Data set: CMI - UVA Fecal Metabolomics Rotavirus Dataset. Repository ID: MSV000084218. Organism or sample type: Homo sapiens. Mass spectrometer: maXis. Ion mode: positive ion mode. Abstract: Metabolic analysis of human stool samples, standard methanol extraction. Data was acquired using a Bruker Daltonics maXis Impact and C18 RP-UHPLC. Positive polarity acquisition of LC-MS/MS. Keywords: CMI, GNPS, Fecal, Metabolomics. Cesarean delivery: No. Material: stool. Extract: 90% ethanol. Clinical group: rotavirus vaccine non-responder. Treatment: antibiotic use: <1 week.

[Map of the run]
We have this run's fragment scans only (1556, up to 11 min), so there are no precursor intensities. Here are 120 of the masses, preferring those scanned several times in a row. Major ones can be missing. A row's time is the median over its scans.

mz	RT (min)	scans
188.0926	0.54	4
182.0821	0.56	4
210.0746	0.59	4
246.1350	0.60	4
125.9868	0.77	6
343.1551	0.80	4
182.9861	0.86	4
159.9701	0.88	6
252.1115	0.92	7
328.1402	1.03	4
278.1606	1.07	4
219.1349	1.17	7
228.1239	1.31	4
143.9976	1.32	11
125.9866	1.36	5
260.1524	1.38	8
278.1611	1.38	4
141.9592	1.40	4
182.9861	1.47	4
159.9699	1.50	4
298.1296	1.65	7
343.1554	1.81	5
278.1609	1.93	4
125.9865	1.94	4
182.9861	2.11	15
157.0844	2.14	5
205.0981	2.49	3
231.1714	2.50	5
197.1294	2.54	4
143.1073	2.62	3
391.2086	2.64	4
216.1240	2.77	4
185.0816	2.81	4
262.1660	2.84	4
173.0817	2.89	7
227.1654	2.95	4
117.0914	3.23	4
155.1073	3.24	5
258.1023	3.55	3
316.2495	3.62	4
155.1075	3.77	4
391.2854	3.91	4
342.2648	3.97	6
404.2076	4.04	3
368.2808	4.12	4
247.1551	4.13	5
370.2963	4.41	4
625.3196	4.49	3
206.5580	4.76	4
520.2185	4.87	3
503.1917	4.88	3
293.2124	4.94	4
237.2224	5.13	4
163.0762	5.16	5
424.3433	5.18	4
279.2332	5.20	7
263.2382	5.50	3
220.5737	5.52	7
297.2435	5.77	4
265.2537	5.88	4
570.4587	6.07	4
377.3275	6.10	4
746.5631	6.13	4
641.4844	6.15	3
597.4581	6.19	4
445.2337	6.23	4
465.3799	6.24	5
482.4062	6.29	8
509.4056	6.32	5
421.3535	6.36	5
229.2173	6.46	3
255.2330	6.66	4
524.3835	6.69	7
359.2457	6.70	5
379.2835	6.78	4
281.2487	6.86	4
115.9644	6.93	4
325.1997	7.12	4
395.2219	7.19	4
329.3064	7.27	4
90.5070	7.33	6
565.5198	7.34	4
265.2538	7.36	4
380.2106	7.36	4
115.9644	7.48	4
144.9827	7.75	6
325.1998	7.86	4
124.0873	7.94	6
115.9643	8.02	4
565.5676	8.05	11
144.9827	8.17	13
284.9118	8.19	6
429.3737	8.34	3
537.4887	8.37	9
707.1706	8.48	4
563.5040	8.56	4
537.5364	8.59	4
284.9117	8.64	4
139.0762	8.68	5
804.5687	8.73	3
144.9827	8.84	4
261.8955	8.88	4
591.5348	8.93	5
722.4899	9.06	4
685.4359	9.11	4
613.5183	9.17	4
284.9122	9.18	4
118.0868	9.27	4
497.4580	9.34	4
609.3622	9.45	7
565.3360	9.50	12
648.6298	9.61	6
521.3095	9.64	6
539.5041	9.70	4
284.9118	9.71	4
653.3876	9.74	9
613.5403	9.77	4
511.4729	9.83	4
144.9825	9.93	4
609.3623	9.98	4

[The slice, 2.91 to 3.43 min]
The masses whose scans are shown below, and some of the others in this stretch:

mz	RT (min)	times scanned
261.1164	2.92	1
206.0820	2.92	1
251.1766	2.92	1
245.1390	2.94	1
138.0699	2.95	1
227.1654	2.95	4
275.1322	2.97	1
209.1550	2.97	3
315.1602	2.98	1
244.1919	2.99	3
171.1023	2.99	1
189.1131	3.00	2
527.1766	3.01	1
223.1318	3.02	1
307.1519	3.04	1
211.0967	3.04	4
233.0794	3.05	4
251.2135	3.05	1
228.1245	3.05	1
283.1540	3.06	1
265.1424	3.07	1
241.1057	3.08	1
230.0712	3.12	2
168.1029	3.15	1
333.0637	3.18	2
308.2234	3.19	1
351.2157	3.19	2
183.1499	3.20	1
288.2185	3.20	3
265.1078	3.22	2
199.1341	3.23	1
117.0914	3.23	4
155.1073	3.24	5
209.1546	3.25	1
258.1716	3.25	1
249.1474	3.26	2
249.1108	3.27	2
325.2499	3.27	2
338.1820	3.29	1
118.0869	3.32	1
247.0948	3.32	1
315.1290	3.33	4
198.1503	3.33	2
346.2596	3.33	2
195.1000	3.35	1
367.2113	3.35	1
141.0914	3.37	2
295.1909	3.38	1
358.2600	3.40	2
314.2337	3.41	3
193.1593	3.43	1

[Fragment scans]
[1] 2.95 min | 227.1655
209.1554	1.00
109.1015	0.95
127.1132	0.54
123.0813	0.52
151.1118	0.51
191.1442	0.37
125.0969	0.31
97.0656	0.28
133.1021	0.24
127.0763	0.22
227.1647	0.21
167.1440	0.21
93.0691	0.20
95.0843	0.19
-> Ion C13H23O3+, likely [M+H]+ of C13H22O3; structure open. Confidence 0.93.
Assigned peaks:
- m/z 227.1647 C13H23O3+ precursor
- m/z 191.1442 C13H19O+ (loss of 2 H2O)
- m/z 167.1440 C11H19O+ (loss of C2H4O2)
- m/z 151.1118 C10H15O+ (loss of C3H8O2)
- m/z 133.1021 C10H13+
- m/z 127.0763 C7H11O2+
- m/z 125.0969 C8H13O+
- m/z 123.0813 C8H11O+
- m/z 109.1015 C8H13+
- m/z 97.0656 C6H9O+
- m/z 93.0691 C7H9+

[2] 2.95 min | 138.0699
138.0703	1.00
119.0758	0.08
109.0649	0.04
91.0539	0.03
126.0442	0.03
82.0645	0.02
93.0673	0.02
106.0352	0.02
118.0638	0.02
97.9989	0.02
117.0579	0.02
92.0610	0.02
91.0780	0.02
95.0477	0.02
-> Losses from the precursor: HF to 118.0638.

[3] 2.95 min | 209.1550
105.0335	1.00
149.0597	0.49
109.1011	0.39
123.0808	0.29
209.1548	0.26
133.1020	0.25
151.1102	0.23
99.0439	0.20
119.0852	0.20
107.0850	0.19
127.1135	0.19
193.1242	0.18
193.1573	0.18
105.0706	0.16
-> Elutes with scan 1, and together they fit one molecule, C13H22O3, as [M+H]+ there and [M+H-H2O]+ here. That would make the ion C13H21O2+.
Possible structures for C13H20O2 [M+H]+ (probability):
- CC(=O)C=CC12OC1(C)CCCC2(C)C 0.34
- Nectriatone C, CC(=O)C=CC1(C)C(C)CCC(=O)C1C 0.03
- not listed 0.63
Assigned peaks:
- m/z 209.1548 C13H21O2+ precursor
- m/z 133.1020 C10H13+ (loss of C3H8O2)
- m/z 123.0808 C8H11O+ (loss of C5H10O)
- m/z 119.0852 C9H11+ (loss of C4H10O2)
- m/z 109.1011 C8H13+
- m/z 107.0850 C8H11+
- m/z 105.0706 C8H9+
- m/z 105.0335 C7H5O+
- m/z 99.0439 C5H7O2+

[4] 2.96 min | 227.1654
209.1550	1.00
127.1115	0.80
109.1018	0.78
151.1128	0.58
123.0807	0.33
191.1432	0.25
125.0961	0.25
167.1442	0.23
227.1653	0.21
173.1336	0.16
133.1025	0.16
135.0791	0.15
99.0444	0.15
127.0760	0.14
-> Ion C13H23O3+, likely [M+H]+ of C13H22O3; structure open. This scan alone may not settle the call. Confidence 0.90.
Assigned peaks:
- m/z 227.1653 C13H23O3+ precursor
- m/z 191.1432 C13H19O+ (loss of 2 H2O)
- m/z 173.1336 C13H17+ (loss of 3 H2O)
- m/z 167.1442 C11H19O+ (loss of C2H4O2)
- m/z 151.1128 C10H15O+ (loss of C3H8O2)
- m/z 127.1115 C8H15O+
- m/z 127.0760 C7H11O2+
- m/z 125.0961 C8H13O+
- m/z 123.0807 C8H11O+
- m/z 109.1018 C8H13+
- m/z 99.0444 C5H7O2+

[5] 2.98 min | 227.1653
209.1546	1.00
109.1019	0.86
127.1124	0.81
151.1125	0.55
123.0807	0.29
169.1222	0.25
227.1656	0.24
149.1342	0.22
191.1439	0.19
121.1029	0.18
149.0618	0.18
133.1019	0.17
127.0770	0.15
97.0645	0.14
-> Ion C13H23O3+, likely [M+H]+ of C13H22O3; structure open. Confidence 0.89.
Possible structures for C13H22O3 [M+H]+ (probability):
- 6,6-dimethyl-2,5,10-undecanetrione, CC(=O)CCCC(C)(C)C(=O)CCC(C)=O 0.19
- not listed 0.81
Assigned peaks:
- m/z 227.1656 C13H23O3+ precursor
- m/z 209.1546 C13H21O2+ (loss of H2O)
- m/z 191.1439 C13H19O+ (loss of 2 H2O)
- m/z 169.1222 C10H17O2+ (loss of C3H6O)
- m/z 151.1125 C10H15O+ (loss of C3H8O2)
- m/z 133.1019 C10H13+
- m/z 127.1124 C8H15O+
- m/z 123.0807 C8H11O+
- m/z 109.1019 C8H13+
- m/z 97.0645 C6H9O+

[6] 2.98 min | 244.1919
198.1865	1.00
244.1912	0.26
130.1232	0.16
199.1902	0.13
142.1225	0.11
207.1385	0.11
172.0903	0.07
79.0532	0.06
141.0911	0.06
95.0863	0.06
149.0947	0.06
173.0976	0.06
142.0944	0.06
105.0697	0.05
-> Ion C13H26NO3+, likely [M+H]+ of C13H25NO3; structure open. Confidence 0.78. Class: Carboxylic acids and derivatives.
Assigned peaks:
- m/z 244.1912 C13H26NO3+ precursor
- m/z 198.1865 C12H24NO+ (loss of CH2O2)
- m/z 142.1225 C8H16NO+
- m/z 141.0911 C8H13O2+
- m/z 130.1232 C7H16NO+
- m/z 105.0697 C8H9+
- m/z 95.0863 C7H11+

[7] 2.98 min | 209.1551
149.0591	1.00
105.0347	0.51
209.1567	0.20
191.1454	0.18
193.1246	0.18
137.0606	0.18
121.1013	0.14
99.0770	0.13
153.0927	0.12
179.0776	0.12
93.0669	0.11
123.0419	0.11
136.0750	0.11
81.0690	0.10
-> Appears at about the same time as scan 1, and together they fit one molecule, C13H22O3, as [M+H]+ there and [M+H-H2O]+ here. So this ion is probably C13H21O2+.

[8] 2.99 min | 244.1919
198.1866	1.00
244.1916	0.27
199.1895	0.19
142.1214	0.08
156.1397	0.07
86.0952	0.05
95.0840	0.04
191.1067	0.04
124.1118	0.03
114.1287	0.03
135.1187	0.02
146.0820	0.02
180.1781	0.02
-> Ion formula C13H26NO3+; adduct and structure open. This scan alone may not settle the call.

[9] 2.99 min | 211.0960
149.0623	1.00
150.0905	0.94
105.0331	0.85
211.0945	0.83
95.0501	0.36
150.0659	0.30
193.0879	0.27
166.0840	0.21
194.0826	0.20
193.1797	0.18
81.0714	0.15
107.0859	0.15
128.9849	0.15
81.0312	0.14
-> Low-mass fragments fit 107.0859 C8H11+.

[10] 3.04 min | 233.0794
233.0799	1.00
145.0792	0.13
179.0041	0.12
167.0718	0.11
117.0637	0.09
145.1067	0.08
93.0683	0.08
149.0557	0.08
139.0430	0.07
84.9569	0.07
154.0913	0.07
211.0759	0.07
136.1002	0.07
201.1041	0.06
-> Best ion formula, uncertain: C11H14NaO4+. This scan alone may not settle the call.

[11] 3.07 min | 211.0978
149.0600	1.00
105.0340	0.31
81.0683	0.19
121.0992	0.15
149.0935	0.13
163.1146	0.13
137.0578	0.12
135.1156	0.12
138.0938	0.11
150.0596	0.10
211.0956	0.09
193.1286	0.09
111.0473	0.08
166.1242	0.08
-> Ion C11H15O4+, likely [M+H]+ of C11H14O4; structure open. This scan alone may not settle the call. Confidence 0.73.
Possible structures for C11H14O4 [M+H]+ (probability):
- 2-(2-Hydroxyethoxy)ethyl benzoate, O=C(OCCOCCO)c1ccccc1 0.26
- not listed 0.74
Assigned peaks:
- m/z 211.0956 C11H15O4+ precursor
- m/z 149.0600 C9H9O2+ (loss of C2H6O2)
- m/z 105.0340 C7H5O+

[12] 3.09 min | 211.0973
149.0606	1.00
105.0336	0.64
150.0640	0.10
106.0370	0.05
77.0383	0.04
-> Likely 2-(2-Hydroxyethoxy)ethyl benzoate, O=C(OCCOCCO)c1ccccc1 (C11H14O4, [M+H]+). Confidence 0.76. Class: Benzene and substituted derivatives.
Possible structures for C11H14O4 [M+H]+ (probability):
- 2-(2-Hydroxyethoxy)ethyl benzoate, O=C(OCCOCCO)c1ccccc1 0.76
- not listed 0.24
Assigned peaks:
- m/z 149.0606 C9H9O2+ (loss of C2H6O2)
- m/z 105.0336 C7H5O+ benzoyl

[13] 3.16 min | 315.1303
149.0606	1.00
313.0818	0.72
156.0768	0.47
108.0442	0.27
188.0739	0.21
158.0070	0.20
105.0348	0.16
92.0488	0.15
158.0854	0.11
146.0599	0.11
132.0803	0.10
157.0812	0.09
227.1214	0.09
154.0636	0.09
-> Low-mass fragments fit 156.0768 C6H10N3O2+, 108.0442 C6H6NO+.

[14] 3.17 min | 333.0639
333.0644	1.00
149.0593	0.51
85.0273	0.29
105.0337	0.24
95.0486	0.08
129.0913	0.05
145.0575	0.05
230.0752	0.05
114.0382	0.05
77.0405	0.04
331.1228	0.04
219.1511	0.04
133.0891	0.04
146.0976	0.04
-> Tentatively Sulfadimethoxine, COc1cc(NS(=O)(=O)c2ccc(N)cc2)nc(OC)n1 (C12H14N4O4S, [M+Na]+). Confidence 0.57. Class: Benzene and substituted derivatives. Another ion of the same compound would help confirm this.
Assigned peaks:
- m/z 333.0644 C12H14N4NaO4S+ precursor
- m/z 149.0593 C9H9O2+
- m/z 146.0976 C10H12N+
- m/z 114.0382 C5H8NS+
- m/z 105.0337 C7H5O+
- m/z 95.0486 C6H7O+

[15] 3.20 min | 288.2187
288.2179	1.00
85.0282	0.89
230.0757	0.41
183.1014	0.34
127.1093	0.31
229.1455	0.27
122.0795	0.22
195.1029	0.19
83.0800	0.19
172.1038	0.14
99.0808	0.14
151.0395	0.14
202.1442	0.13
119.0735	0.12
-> Ion formula C15H30NO4+; adduct and structure open. This scan alone may not settle the call. Much of the strong signal is not assigned to this ion.

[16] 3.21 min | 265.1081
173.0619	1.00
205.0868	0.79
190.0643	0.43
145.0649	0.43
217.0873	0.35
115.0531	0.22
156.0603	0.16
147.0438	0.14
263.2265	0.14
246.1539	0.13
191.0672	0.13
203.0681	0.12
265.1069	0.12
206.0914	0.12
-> Ion formula C14H17O5+; adduct and structure open. This scan alone may not settle the call.

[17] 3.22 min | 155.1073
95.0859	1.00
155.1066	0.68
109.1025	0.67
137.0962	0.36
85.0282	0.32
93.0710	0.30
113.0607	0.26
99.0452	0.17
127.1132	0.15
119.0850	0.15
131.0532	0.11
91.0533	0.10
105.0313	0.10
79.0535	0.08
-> Ion C9H15O2+, likely [M+H]+ of C9H14O2; structure open. This scan alone may not settle the call. Confidence 0.93.
Assigned peaks:
- m/z 155.1066 C9H15O2+ precursor
- m/z 137.0962 C9H13O+ (loss of H2O)
- m/z 119.0850 C9H11+ (loss of 2 H2O)
- m/z 113.0607 C6H9O2+ (loss of C3H6)
- m/z 95.0859 C7H11+ (loss of C2H4O2)
- m/z 85.0282 C4H5O2+ (loss of C5H10)
- m/z 79.0535 C6H7+ (loss of C3H8O2)

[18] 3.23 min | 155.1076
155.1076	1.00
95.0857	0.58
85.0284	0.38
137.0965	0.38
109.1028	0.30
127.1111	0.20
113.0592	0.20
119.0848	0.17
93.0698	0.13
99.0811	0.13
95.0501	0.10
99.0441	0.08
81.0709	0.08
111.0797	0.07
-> Ion C9H15O2+, likely [M+H]+ of C9H14O2; structure open. Confidence 0.89.
Possible structures for C9H14O2 [M+H]+ (probability):
- 5-pent-1-enyloxolan-2-one, CCCC=CC1CCC(=O)O1 0.14
- 5-(3-methylbut-1-enyl)oxolan-2-one, CC(C)C=CC1CCC(=O)O1 0.04
- not listed 0.82
Assigned peaks:
- m/z 155.1076 C9H15O2+ precursor
- m/z 137.0965 C9H13O+ (loss of H2O)
- m/z 127.1111 C8H15O+ (loss of CO)
- m/z 119.0848 C9H11+ (loss of 2 H2O)
- m/z 113.0592 C6H9O2+ (loss of C3H6)
- m/z 111.0797 C7H11O+ (loss of C2H4O)
- m/z 99.0811 C6H11O+ (loss of C3H4O)
- m/z 99.0441 C5H7O2+ (loss of C4H8)
- m/z 95.0857 C7H11+ (loss of C2H4O2)
- m/z 95.0501 C6H7O+ (loss of C3H8O)
- m/z 93.0698 C7H9+ (loss of C2H6O2)
- m/z 85.0284 C4H5O2+ (loss of C5H10)
- m/z 81.0709 C6H9+ (loss of C3H6O2)

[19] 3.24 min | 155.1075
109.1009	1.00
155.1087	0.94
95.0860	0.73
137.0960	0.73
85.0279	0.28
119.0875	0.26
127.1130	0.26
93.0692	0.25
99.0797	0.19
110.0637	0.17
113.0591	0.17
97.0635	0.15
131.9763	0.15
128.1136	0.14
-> Losses from the precursor: H2O to 137.0960, CO to 127.1130, CH2O2 to 109.1009, C2H4O2 to 95.0860. Low-mass fragments fit 137.0960 C9H13O+, 109.1009 C8H13+, 95.0860 C7H11+.

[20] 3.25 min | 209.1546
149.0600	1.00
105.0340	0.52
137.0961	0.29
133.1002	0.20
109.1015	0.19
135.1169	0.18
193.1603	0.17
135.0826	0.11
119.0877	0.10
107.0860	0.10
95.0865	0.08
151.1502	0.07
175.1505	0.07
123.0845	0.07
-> Ion formula C13H21O2+; adduct and structure open. This scan alone may not settle the call.

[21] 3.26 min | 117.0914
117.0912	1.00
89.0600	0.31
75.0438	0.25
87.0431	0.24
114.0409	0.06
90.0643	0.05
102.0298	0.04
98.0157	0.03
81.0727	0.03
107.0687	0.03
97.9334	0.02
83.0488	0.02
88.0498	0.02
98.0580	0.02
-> Ion C6H13O2+, likely [M+H]+ of C6H12O2; structure open. This scan alone may not settle the call. Confidence 0.89.
Possible structures for C6H12O2 [M+H]+ (probability):
- Butyl acetate, CCCCOC(C)=O 0.40
- Methyl pentanoate, CCCCC(=O)OC 0.18
- 2-propan-2-yloxetan-3-ol, CC(C)C1OCC1O 0.05
- not listed 0.37
Assigned peaks:
- m/z 117.0912 C6H13O2+ precursor
- m/z 89.0600 C4H9O2+ (loss of C2H4)
- m/z 83.0488 C5H7O+
- m/z 75.0438 C3H7O2+ (loss of C3H6)

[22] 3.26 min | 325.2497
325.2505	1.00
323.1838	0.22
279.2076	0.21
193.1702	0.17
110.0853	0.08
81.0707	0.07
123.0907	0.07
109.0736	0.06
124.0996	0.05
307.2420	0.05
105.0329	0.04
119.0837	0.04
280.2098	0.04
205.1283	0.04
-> Best ion formula, uncertain: C18H33N2O3+. Another ion of the same compound would help confirm this.

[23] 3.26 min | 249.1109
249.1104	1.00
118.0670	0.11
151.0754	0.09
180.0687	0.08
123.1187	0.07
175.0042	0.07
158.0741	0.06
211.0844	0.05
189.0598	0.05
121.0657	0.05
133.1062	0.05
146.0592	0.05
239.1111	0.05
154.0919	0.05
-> Best ion formula, uncertain: C12H18NaO4+. This scan alone may not settle the call.

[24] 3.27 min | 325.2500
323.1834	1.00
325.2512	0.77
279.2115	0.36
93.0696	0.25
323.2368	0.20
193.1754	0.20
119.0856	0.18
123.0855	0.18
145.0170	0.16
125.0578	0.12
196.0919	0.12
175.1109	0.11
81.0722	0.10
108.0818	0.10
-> Low-mass fragments fit 119.0856 C9H11+, 93.0696 C7H9+.

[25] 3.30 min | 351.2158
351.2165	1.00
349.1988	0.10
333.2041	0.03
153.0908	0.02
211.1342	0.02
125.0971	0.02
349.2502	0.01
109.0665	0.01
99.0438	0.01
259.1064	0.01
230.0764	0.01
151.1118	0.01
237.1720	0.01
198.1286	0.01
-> Best ion formula, uncertain: C18H32NaO5+. This scan alone may not settle the call.

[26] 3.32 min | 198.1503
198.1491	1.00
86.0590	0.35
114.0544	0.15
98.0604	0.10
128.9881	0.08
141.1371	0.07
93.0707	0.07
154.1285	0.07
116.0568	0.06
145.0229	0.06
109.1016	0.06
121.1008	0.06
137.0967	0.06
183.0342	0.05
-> Best ion formula, uncertain: C11H20NO2+. This scan alone may not settle the call.

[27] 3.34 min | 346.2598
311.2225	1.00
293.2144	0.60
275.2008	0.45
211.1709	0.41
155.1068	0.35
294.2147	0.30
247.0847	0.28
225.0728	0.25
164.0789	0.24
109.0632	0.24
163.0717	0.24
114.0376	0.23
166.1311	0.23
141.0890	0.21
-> Ion formula C18H36NO5+; adduct and structure open. Much of the strong signal is not assigned to this ion.

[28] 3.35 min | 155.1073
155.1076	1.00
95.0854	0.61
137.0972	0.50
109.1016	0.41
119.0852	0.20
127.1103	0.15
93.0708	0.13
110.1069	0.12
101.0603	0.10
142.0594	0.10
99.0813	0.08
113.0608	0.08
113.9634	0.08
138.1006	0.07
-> Ion C9H15O2+, likely [M+H]+ of C9H14O2; structure open. Confidence 0.92. Class: Lactones. This scan alone may not settle the call.
Possible structures for C9H14O2 [M+H]+ (probability):
- Octahydrocoumarin, trans-(-)-, O=C1CCC2CCCCC2O1 0.30
- 5-pent-1-enyloxolan-2-one, CCCC=CC1CCC(=O)O1 0.16
- 5-(3-methylbut-1-enyl)oxolan-2-one, CC(C)C=CC1CCC(=O)O1 0.04
- 5-(2,2-dimethylcyclopropyl)oxolan-2-one, CC1(C)CC1C1CCC(=O)O1 0.03
- not listed 0.47
Assigned peaks:
- m/z 155.1076 C9H15O2+ precursor
- m/z 137.0972 C9H13O+ (loss of H2O)
- m/z 119.0852 C9H11+ (loss of 2 H2O)
- m/z 113.0608 C6H9O2+ (loss of C3H6)
- m/z 109.1016 C8H13+ (loss of CH2O2)
- m/z 101.0603 C5H9O2+ (loss of C4H6)
- m/z 99.0813 C6H11O+ (loss of C3H4O)
- m/z 95.0854 C7H11+ (loss of C2H4O2)
- m/z 93.0708 C7H9+ (loss of C2H6O2)

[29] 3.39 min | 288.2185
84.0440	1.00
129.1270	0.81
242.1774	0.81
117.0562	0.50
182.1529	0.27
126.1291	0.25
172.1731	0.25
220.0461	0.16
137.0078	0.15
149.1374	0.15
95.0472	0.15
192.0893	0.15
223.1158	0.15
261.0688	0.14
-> Best ion formula, uncertain: C15H30NO4+. This scan alone may not settle the call.

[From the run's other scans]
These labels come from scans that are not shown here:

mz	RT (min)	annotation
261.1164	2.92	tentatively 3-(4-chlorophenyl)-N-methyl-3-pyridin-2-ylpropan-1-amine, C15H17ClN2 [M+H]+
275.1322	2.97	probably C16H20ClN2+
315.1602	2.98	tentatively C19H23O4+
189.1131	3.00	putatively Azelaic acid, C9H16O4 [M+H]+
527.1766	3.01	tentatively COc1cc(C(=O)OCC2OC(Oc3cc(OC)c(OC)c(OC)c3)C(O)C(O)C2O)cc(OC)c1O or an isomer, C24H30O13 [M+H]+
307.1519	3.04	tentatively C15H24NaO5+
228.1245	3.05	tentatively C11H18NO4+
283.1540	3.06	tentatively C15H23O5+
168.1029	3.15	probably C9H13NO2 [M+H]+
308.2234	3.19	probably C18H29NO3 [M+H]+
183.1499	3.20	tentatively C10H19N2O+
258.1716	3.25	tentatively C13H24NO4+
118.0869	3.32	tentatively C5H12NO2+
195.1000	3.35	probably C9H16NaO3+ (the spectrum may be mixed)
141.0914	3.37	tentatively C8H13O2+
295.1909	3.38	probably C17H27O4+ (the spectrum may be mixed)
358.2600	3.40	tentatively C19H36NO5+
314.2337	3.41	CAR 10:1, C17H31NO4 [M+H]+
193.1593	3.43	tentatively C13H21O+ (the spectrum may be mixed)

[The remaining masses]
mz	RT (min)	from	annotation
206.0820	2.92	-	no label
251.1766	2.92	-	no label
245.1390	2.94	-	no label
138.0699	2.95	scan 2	no label
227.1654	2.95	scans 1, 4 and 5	probably C13H22O3 [M+H]+
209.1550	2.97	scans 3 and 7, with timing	probably [M+H-H2O]+ of the molecule that gives 227.1654 (C13H22O3)
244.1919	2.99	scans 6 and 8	probably C13H25NO3 [M+H]+
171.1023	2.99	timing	probably [M+H-H2O]+ of the molecule that gives 189.1131 (putatively Azelaic acid)
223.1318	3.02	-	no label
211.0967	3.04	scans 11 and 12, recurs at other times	likely 2-(2-Hydroxyethoxy)ethyl benzoate, C11H14O4 [M+H]+, usually a lab contaminant (perhaps background, or a peak's tail)
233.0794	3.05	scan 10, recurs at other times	tentatively C11H14NaO4+ (perhaps background, or a peak's tail)
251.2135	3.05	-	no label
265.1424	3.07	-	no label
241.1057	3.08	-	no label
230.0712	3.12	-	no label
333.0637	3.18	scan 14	tentatively Sulfadimethoxine, C12H14N4O4S [M+Na]+, often an added standard
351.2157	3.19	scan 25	tentatively C18H32NaO5+
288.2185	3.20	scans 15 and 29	probably C15H30NO4+ (the spectrum may be mixed)
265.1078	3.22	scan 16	probably C14H17O5+
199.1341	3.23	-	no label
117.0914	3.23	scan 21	probably C6H12O2 [M+H]+
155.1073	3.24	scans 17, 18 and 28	probably C9H14O2 [M+H]+
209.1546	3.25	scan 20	probably C13H21O2+
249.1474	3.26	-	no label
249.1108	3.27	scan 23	tentatively C12H18NaO4+
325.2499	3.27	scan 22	tentatively C18H33N2O3+
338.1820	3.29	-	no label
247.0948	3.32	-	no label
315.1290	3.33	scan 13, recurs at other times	no label (perhaps background, or a peak's tail)
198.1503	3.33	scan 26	tentatively C11H20NO2+
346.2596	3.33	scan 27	probably C18H36NO5+ (the spectrum may be mixed)
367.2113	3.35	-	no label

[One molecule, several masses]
- At 2.95 min, 2 masses probably come from one molecule, C13H22O3: 227.1654 [M+H]+ and 209.1550 [M+H-H2O]+.
- At 3.00 min, 2 masses probably come from one molecule, putatively Azelaic acid (C9H16O4): 189.1131 [M+H]+ and 171.1023 [M+H-H2O]+.